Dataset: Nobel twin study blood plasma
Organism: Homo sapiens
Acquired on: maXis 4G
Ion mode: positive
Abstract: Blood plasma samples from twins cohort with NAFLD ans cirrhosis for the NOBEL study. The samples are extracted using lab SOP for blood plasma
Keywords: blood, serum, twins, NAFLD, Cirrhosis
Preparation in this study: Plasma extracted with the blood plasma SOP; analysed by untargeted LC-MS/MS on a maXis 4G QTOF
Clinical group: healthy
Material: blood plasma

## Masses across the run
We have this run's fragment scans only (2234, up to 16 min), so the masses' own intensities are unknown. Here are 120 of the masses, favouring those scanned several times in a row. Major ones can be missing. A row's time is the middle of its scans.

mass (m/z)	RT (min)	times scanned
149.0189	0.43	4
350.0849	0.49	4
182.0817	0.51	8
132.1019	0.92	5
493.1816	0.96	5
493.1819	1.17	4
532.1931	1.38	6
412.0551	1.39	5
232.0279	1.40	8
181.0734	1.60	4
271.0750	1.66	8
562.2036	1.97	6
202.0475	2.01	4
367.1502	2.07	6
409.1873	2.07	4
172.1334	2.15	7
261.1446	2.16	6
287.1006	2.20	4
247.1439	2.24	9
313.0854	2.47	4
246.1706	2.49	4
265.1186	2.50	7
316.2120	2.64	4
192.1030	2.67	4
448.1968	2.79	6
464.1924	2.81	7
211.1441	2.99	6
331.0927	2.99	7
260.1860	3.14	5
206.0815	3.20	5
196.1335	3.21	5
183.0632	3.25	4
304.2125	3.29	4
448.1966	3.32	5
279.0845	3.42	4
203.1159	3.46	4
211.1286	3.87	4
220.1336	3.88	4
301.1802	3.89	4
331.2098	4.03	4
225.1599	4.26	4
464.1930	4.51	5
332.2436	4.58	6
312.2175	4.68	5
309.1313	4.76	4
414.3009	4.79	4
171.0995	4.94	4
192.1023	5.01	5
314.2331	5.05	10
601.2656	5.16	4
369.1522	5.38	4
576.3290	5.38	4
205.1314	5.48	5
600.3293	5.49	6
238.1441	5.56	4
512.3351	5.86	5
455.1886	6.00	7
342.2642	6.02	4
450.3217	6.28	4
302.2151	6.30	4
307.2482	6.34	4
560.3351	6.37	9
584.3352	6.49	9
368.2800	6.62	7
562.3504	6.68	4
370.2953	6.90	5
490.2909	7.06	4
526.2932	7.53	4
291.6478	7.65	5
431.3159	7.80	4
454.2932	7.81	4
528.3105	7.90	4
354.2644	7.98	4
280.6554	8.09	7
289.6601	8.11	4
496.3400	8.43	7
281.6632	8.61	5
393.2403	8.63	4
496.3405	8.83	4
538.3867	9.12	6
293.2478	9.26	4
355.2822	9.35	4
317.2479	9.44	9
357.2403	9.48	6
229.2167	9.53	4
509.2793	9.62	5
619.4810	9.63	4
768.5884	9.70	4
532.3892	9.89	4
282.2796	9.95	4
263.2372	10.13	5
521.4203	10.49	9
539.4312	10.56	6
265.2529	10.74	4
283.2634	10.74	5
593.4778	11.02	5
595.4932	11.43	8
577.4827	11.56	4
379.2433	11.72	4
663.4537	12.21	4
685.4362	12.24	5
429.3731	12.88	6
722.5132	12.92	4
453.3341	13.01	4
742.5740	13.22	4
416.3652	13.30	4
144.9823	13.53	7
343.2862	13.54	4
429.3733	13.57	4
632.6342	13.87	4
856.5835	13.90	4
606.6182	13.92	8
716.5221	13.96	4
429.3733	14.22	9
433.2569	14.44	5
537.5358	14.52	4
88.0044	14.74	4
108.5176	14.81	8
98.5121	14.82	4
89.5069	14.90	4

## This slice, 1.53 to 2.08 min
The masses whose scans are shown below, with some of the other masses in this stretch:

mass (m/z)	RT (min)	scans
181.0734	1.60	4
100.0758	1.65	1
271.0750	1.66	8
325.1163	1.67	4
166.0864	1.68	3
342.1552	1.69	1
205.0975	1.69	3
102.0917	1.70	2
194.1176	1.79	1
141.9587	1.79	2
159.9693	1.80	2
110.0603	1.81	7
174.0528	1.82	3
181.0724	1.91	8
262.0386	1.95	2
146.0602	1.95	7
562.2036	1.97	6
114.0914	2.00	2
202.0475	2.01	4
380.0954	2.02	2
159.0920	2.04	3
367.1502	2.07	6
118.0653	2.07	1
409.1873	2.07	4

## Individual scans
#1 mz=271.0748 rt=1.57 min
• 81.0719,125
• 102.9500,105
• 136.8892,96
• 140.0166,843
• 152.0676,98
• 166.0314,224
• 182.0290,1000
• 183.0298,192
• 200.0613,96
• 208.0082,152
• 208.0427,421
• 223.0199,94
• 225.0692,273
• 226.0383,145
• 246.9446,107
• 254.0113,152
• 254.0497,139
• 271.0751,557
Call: Ion formula C11H15N2O4S+; adduct and structure open. This scan alone may not settle the call.

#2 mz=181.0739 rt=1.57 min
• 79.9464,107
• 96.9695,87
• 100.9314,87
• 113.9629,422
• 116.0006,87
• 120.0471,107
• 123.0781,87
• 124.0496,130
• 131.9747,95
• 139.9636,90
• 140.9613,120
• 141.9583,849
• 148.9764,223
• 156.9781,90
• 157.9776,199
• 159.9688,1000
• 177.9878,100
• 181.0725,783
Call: Likely inorganic or metal-containing ion.

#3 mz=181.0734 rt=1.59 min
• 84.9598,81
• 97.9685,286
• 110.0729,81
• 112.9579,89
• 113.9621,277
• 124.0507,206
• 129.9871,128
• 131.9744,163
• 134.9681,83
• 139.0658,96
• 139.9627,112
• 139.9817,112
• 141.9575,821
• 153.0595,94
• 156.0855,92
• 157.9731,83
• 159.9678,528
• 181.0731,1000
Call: Likely inorganic or metal-containing ion.

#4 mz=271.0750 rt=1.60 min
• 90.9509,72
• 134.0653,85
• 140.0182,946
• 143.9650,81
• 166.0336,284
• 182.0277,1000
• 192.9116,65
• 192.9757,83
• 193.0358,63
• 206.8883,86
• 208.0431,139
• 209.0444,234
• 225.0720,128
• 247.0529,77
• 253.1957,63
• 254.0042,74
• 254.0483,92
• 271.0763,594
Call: Ion formula probably C11H15N2O4S+.

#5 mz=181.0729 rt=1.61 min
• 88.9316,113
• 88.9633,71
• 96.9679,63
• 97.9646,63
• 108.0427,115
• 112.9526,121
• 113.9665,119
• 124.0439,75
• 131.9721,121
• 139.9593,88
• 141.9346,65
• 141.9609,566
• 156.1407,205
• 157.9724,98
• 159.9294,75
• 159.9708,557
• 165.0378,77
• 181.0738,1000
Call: Likely inorganic or metal-containing ion. This scan alone may not settle the call.

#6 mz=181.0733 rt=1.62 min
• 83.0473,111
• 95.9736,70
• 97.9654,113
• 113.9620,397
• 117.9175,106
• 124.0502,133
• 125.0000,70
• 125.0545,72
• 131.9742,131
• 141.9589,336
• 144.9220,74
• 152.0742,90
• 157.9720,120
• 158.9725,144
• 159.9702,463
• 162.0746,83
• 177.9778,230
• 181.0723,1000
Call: Likely inorganic or metal-containing ion. This scan alone may not settle the call.

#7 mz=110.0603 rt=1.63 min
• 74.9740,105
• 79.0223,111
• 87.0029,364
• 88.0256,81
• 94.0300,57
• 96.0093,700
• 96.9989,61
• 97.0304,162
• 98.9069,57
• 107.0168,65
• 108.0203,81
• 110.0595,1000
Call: Ion formula probably C6H8NO+. This scan alone may not settle the call. Some main peaks are unassigned, so the spectrum may be mixed.

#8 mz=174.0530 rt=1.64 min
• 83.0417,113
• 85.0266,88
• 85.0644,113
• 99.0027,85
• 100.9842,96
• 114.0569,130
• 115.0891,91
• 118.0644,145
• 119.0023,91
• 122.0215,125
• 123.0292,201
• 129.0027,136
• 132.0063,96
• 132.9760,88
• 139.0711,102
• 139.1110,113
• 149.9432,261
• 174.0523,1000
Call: Precursor loses C3H6 to 132.0063. No formula scored well. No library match.

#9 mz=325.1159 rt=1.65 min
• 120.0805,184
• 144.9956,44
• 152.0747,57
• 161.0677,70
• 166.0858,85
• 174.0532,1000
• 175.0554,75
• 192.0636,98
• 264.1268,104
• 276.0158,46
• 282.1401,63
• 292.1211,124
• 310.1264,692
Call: Ion formula probably C16H18N2NaO4+.
Annotated peaks: 192.0636 C8H11NNaO3+; 174.0532 C8H9NNaO2+; 166.0858 C9H12NO2+; 161.0677 C7H10N2NaO+; 120.0805 C8H10N+

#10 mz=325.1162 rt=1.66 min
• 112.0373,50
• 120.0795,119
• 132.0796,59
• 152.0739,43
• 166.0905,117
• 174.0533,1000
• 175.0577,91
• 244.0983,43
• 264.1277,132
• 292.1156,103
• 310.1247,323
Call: Ion formula probably C16H18N2NaO4+.
Annotated peaks: 174.0533 C8H9NNaO2+; 112.0373 C3H7NNaO2+

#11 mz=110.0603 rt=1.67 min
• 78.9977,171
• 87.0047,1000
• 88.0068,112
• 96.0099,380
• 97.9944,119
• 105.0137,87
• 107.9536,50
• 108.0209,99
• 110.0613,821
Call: Ion formula probably C6H8NO+. Some main peaks are unassigned, so the spectrum may be mixed.

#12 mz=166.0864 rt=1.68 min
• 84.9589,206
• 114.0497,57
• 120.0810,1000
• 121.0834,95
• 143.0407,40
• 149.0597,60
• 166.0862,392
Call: Likely Phenylalanine, NC(Cc1ccccc1)C(=O)O (C9H11NO2, [M+H]+). Likely class: Carboxylic acids and derivatives. This scan alone may not settle the call.
Chance of each structure for C9H11NO2 [M+H]+: Phenylalanine, NC(Cc1ccccc1)C(=O)O, p=85%; other, p=15%
Annotated peaks: 166.0862 precursor; 149.0597 C9H9O2+ (NH3 lost); 120.0810 C8H10N+ phenylalanine immonium

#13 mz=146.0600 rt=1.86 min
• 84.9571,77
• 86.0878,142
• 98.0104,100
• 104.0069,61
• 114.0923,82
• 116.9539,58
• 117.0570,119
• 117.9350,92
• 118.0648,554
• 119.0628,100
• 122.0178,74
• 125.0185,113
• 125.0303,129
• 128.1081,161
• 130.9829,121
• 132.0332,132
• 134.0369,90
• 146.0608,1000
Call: Ion formula C9H8NO+; adduct and structure open.

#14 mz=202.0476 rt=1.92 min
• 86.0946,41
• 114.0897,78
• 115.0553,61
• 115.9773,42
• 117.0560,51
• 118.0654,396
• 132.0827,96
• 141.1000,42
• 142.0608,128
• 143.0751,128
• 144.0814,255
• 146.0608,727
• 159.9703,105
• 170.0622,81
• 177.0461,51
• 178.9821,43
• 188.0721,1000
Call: Ion formula probably C9H9NNaO3+. Another ion of the same compound would help confirm this. Some main peaks are unassigned, so the spectrum may be mixed.

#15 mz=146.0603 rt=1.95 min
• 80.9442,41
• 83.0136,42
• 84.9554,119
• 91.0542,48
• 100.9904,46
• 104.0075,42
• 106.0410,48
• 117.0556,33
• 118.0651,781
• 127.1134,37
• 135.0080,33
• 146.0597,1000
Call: Ion formula C9H8NO+; adduct and structure open. This scan alone may not settle the call.
Annotated peaks: 146.0597 precursor; 118.0651 C8H8N+ (CO lost); 91.0542 C7H7+ (C2HNO lost)

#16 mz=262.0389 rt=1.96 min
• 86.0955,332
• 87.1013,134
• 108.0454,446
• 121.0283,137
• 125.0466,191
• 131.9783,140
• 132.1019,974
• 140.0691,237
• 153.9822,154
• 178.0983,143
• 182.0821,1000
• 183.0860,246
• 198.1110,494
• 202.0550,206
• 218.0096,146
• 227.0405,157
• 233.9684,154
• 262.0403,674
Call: Precursor loses SO3 to 182.0821. No formula scored well. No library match.

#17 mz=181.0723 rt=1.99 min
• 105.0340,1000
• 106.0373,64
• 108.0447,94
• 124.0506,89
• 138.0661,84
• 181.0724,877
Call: Ion formula C7H9N4O2+; adduct and structure open.

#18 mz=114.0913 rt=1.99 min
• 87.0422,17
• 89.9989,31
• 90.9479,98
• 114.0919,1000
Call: Ion formula C6H12NO+; adduct and structure open. This scan alone may not settle the call.

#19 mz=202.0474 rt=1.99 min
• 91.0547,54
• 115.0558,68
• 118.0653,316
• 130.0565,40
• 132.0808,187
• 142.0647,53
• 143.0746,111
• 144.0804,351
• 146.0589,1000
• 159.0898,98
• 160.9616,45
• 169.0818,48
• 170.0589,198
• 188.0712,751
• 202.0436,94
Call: Ion formula C9H9NNaO3+; adduct and structure open. Another ion of the same compound would help confirm this.

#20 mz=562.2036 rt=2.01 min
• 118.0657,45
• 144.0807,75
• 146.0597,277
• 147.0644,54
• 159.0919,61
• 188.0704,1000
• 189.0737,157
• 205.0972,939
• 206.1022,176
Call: By mass alone: 159.0919 C10H11N2+, 146.0597 C9H8NO+, 144.0807 C10H10N+. No formula scored well. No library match.

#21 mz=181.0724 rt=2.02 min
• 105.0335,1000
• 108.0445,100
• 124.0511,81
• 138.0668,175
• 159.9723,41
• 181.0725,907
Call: Ion formula C7H9N4O2+; adduct and structure open.

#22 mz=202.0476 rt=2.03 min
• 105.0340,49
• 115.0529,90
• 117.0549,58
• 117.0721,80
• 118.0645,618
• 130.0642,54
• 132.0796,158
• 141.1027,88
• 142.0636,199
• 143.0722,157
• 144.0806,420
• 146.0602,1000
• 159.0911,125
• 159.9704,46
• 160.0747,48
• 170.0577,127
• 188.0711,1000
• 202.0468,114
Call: Ion formula C9H9NNaO3+; adduct and structure open. Another ion of the same compound would help confirm this.

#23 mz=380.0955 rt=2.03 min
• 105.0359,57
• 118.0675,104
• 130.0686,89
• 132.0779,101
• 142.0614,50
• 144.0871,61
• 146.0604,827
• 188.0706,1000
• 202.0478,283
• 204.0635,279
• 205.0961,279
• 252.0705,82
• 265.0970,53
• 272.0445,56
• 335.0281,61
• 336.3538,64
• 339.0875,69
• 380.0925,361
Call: Precursor loses C6H8O6 to 204.0635. By mass alone: 142.0614 C5H8N3O2+. No formula scored well. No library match.

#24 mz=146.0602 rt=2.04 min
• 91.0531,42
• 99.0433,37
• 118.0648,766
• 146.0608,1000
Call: Ion formula C9H8NO+; adduct and structure open. This scan alone may not settle the call.
Annotated peaks: 146.0608 precursor; 118.0648 C8H8N+ (CO lost)

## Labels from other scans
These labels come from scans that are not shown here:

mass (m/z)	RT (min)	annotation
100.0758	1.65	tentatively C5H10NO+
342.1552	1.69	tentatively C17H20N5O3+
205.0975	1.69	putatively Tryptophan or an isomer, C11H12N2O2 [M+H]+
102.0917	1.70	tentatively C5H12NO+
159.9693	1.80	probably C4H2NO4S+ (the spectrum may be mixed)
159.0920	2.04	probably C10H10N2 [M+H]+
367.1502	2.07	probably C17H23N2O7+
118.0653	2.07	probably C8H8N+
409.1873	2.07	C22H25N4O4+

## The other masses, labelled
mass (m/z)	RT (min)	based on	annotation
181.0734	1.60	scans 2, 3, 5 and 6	probably an inorganic or metal-containing ion
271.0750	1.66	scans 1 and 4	probably C11H15N2O4S+
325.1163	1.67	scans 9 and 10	tentatively C16H18N2NaO4+
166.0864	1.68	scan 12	likely Phenylalanine, C9H11NO2 [M+H]+
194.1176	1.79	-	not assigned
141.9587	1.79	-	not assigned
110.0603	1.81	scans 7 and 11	tentatively C6H8NO+ (the spectrum may be mixed)
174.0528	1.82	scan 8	not assigned
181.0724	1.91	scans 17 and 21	probably C7H9N4O2+
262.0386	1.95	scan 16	not assigned
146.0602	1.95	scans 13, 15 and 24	probably C9H8NO+
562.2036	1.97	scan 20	not assigned
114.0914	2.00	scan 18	probably C6H12NO+
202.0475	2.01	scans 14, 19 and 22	tentatively C9H9NNaO3+ (the spectrum may be mixed)
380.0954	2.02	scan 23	not assigned